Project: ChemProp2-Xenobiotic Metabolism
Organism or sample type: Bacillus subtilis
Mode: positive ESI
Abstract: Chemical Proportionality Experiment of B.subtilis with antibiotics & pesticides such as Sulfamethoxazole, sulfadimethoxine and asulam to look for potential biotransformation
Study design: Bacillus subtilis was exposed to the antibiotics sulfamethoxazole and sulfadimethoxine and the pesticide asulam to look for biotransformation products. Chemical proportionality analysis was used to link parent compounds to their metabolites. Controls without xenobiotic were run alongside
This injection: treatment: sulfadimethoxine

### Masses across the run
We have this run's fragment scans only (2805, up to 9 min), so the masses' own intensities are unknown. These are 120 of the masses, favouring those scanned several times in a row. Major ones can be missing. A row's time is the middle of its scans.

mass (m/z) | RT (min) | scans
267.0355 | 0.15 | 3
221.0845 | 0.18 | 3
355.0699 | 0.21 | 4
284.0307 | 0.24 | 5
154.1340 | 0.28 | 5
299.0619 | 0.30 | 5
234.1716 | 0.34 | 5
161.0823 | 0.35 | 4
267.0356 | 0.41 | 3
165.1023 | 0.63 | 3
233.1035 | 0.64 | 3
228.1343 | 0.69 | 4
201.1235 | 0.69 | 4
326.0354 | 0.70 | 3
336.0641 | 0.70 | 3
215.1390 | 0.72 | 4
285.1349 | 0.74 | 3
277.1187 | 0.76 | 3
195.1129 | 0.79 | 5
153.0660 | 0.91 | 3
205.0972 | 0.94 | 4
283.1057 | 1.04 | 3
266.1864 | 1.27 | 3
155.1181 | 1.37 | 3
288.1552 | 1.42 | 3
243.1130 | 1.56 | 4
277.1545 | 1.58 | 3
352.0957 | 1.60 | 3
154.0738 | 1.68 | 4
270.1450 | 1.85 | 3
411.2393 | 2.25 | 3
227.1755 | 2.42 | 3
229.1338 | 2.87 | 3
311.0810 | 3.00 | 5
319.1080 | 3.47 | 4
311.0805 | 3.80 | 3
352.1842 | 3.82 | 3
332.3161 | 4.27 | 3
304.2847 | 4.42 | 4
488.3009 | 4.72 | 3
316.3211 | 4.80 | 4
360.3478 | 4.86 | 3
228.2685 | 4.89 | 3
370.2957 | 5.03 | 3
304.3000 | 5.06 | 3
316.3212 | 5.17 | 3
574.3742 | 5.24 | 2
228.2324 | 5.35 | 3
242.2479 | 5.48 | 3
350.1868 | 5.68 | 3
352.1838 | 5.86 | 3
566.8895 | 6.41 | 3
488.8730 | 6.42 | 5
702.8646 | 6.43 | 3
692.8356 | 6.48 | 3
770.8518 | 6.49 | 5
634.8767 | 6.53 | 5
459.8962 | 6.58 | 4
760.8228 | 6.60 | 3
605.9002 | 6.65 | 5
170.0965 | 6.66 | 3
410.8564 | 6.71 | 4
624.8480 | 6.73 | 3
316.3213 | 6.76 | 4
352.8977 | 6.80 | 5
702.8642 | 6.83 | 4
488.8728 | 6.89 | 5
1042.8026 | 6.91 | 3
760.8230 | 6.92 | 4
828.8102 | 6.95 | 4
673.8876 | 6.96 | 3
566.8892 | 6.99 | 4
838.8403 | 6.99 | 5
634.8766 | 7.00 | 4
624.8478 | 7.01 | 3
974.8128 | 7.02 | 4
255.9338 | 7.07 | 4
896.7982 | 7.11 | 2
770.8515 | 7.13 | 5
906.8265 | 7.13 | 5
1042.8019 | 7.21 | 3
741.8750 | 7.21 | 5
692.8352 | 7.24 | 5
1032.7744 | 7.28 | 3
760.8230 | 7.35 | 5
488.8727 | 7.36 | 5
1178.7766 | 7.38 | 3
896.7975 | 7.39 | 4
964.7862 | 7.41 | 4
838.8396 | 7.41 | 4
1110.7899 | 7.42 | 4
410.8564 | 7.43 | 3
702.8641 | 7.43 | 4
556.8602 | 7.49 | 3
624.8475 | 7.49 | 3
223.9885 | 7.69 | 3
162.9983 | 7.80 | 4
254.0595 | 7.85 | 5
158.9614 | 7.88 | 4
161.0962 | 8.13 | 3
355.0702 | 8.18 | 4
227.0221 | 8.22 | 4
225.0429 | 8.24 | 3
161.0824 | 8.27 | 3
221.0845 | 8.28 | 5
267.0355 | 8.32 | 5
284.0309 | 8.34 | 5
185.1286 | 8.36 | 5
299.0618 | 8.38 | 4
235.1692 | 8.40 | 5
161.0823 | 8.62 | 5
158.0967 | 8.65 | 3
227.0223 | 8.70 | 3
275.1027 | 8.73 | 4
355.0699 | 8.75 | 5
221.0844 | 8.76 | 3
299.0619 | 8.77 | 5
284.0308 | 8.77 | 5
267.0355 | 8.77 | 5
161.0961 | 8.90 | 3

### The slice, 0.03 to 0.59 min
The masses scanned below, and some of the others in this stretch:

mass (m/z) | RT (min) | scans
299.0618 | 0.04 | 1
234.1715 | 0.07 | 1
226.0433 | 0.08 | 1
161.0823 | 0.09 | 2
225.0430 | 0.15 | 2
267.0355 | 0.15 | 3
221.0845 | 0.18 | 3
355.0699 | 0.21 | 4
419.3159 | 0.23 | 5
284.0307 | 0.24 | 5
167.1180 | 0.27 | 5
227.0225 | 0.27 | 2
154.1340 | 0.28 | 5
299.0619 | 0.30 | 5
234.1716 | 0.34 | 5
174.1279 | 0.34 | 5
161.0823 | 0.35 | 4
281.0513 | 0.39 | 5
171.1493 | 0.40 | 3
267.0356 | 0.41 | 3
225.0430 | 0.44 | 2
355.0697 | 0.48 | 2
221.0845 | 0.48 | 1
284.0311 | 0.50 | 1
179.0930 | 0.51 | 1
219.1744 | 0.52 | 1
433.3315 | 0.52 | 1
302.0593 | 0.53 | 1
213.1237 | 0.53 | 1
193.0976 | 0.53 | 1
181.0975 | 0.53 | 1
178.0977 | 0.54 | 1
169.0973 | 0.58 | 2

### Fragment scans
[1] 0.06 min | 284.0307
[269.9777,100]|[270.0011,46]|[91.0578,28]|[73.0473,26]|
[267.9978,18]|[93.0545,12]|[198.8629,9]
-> Reads as inorganic or metal-containing ion. A better scan would help confirm this.

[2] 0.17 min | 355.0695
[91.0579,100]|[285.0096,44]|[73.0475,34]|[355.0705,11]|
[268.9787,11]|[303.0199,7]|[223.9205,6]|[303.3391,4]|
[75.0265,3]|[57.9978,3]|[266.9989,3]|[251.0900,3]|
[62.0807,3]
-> Reads as siloxane background ion.

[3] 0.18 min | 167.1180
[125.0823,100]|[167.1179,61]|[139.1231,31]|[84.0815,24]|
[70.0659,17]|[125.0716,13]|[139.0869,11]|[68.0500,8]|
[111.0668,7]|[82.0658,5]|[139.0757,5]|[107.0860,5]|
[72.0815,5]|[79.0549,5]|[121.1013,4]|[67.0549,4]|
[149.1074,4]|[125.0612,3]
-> Ion formula C9H15N2O+; adduct and structure open.

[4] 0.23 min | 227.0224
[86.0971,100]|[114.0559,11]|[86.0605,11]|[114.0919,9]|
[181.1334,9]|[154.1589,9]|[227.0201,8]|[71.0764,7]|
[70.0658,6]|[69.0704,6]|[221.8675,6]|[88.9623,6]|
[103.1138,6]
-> Fragments with one fitting formula: 69.0704 C5H9+.

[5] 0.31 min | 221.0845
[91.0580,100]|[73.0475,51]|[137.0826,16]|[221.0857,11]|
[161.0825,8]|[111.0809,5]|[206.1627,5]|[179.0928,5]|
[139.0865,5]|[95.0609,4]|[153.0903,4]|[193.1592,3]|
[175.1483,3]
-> Reads as metal adduct ion.

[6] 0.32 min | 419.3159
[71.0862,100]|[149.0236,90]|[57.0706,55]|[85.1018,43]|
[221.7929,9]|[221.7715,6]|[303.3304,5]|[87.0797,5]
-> Likely formula C26H42O4 ([M+H]+, ion C26H43O4+).
Peak assignments:
  149.0236 C8H5O3+
  87.0797 C5H11O+
  85.1018 C6H13+
  71.0862 C5H11+
  57.0706 C4H9+

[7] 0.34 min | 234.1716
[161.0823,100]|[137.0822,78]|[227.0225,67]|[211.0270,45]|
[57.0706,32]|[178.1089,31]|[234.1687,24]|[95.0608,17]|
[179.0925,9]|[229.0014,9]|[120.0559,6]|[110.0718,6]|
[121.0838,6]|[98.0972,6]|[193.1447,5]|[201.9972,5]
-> Likely formula C12H19N5 ([M+H]+, ion C12H20N5+).
Peak assignments:
  193.1447 C10H17N4+ loss of C2H3N
  178.1089 C8H12N5+ loss of C4H8
  161.0823 C8H9N4+ loss of C4H11N
  137.0822 C6H9N4+ loss of C6H11N
  120.0559 C6H6N3+
  110.0718 C5H8N3+
  98.0972 C6H12N+
  95.0608 C5H7N2+
  57.0706 C4H9+

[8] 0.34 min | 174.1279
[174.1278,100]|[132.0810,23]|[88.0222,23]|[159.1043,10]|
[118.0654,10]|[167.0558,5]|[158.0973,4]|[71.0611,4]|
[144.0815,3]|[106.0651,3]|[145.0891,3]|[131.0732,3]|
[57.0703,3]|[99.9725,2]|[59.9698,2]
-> Tentatively 2,2,4-Trimethyl-1,2-dihydroquinoline, CC1=CC(C)(C)Nc2ccccc21 (C12H15N, [M+H]+).
Peak assignments:
  174.1278 precursor
  159.1043 C11H13N+•
  158.0973 C11H12N+ loss of CH4
  145.0891 C10H11N+•
  144.0815 C10H10N+ loss of C2H6
  132.0810 C9H10N+ loss of C3H6
  131.0732 C9H9N+•
  118.0654 C8H8N+ loss of C4H8
  106.0651 C7H8N+ loss of C5H8
  57.0703 C4H9+
Candidates for C12H15N [M+H]+, with the chance of each:
  2,2,4-Trimethyl-1,2-dihydroquinoline, CC1=CC(C)(C)Nc2ccccc21, p=66%
  none of these, p=34%

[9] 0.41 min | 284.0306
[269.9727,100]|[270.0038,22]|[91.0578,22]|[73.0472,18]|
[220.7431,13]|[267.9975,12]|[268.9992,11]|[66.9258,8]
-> Reads as inorganic or metal-containing ion. A better scan would help confirm this.

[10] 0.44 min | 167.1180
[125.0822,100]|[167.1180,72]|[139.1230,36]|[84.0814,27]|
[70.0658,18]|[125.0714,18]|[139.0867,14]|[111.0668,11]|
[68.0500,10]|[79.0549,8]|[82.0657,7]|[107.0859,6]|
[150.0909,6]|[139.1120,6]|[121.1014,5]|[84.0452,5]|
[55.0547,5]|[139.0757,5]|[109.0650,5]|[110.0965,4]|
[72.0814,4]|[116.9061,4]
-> Ion formula C9H15N2O+; adduct and structure open.
Peak assignments:
  167.1180 precursor
  150.0909 C9H12NO+ loss of NH3
  139.1230 C8H15N2+ loss of CO
  139.0867 C7H11N2O+ loss of C2H4
  125.0714 C6H9N2O+ loss of C3H6
  110.0965 C7H12N+ loss of C2H3NO
  109.0650 C7H9O+ loss of C2H6N2
  107.0859 C8H11+ loss of CH4N2O
  84.0814 C5H10N+ loss of C4H5NO
  84.0452 C4H6NO+ loss of C5H9N
  82.0657 C5H8N+ loss of C4H7NO
  79.0549 C6H7+ loss of C3H8N2O
  70.0658 C4H8N+ loss of C5H7NO
  68.0500 C4H6N+ loss of C5H9NO
  55.0547 C4H7+

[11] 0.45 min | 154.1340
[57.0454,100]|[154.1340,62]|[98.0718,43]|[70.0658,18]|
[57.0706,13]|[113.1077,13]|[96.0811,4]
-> Likely formula C8H15N3 ([M+H]+, ion C8H16N3+).
Peak assignments:
  154.1340 precursor
  113.1077 C6H13N2+ loss of C2H3N
  98.0718 C4H8N3+ loss of C4H8
  70.0658 C4H8N+ loss of C4H8N2
  57.0706 C4H9+ loss of C4H7N3
  57.0454 C2H5N2+ loss of C6H11N

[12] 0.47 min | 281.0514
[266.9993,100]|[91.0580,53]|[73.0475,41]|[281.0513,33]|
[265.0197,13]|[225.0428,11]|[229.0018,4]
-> Reads as siloxane background ion.

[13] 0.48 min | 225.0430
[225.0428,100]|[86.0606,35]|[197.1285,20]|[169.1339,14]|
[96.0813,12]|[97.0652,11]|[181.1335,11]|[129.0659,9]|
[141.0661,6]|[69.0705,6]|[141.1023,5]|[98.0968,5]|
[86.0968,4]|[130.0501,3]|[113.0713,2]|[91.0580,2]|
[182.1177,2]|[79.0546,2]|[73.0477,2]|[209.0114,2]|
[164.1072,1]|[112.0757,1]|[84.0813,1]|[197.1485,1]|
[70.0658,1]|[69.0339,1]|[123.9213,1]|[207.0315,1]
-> Fragments with one fitting formula: 113.0713 C5H9N2O+, 97.0652 C6H9O+, 86.0606 C4H8NO+.

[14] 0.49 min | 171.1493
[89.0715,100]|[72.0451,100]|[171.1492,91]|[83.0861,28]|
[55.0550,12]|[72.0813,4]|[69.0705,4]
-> Likely formula C9H18N2O ([M+H]+, ion C9H19N2O+).
Peak assignments:
  171.1492 precursor
  89.0715 C3H9N2O+ loss of C6H10
  83.0861 C6H11+ loss of C3H8N2O
  72.0451 C3H6NO+ loss of C6H13N
  55.0550 C4H7+
Candidates for C9H18N2O [M+H]+, with the chance of each:
  3-Cyclohexyl-1,1-dimethylurea, CN(C)C(=O)NC1CCCCC1, p=14%
  none of these, p=86%

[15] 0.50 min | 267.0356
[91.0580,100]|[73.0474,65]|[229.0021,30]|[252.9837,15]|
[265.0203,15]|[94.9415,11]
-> Likely iron adduct ion: FeC8H19O4S+. A better scan would help confirm this.

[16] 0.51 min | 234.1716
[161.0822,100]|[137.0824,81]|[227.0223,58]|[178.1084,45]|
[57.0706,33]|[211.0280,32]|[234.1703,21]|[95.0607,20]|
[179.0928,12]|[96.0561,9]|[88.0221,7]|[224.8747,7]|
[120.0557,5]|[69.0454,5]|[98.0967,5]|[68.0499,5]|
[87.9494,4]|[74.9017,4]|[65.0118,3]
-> Likely formula C12H19N5 ([M+H]+, ion C12H20N5+).
Peak assignments:
  234.1703 precursor
  178.1084 C8H12N5+ loss of C4H8
  161.0822 C8H9N4+ loss of C4H11N
  137.0824 C6H9N4+ loss of C6H11N
  120.0557 C6H6N3+
  98.0967 C6H12N+
  96.0561 C4H6N3+
  95.0607 C5H7N2+
  69.0454 C3H5N2+
  68.0499 C4H6N+
  57.0706 C4H9+

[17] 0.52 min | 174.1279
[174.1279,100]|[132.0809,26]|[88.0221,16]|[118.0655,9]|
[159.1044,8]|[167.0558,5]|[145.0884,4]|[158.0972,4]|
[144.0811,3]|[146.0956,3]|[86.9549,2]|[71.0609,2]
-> Tentatively 2,2,4-Trimethyl-1,2-dihydroquinoline, CC1=CC(C)(C)Nc2ccccc21 (C12H15N, [M+H]+).
Peak assignments:
  174.1279 precursor
  159.1044 C11H13N+•
  158.0972 C11H12N+ loss of CH4
  145.0884 C10H11N+•
  144.0811 C10H10N+ loss of C2H6
  132.0809 C9H10N+ loss of C3H6
  118.0655 C8H8N+ loss of C4H8
Candidates for C12H15N [M+H]+, with the chance of each:
  2,2,4-Trimethyl-1,2-dihydroquinoline, CC1=CC(C)(C)Nc2ccccc21, p=66%
  none of these, p=34%

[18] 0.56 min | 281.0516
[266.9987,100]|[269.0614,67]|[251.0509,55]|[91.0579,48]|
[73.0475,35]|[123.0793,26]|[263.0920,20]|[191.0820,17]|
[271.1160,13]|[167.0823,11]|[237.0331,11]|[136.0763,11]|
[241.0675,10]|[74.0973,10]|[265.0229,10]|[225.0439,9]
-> Reads as siloxane background ion. A better scan would help confirm this.

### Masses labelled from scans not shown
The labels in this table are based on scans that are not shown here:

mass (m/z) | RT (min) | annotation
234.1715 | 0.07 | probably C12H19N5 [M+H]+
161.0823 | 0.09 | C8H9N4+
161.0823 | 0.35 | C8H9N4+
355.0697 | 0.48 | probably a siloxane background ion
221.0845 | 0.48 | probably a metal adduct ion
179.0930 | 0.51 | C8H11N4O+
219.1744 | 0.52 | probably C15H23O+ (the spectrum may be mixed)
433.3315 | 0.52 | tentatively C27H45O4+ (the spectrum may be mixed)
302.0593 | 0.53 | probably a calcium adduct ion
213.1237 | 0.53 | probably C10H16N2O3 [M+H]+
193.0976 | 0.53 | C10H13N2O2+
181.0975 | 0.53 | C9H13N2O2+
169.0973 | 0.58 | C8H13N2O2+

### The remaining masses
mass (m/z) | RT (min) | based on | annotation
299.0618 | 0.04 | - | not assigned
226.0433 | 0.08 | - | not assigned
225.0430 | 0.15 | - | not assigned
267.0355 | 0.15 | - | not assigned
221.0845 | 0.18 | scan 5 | probably a metal adduct ion
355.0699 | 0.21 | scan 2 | probably a siloxane background ion
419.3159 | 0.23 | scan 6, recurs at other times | probably C26H42O4 [M+H]+ (perhaps background, or a peak's tail)
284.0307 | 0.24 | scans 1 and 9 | probably an inorganic or metal-containing ion
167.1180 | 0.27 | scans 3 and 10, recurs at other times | probably C9H15N2O+ (perhaps background, or a peak's tail)
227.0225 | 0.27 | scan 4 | not assigned
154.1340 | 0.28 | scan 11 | probably C8H15N3 [M+H]+
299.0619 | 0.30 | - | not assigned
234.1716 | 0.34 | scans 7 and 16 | probably C12H19N5 [M+H]+
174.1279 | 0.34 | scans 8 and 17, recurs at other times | tentatively 2,2,4-Trimethyl-1,2-dihydroquinoline, C12H15N [M+H]+, usually a lab contaminant (perhaps background, or a peak's tail)
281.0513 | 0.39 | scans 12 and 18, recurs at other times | probably a siloxane background ion (perhaps background, or a peak's tail)
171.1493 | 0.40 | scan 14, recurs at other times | probably C9H18N2O [M+H]+ (perhaps background, or a peak's tail)
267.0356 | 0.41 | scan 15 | probably an iron adduct ion
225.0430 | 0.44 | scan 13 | not assigned
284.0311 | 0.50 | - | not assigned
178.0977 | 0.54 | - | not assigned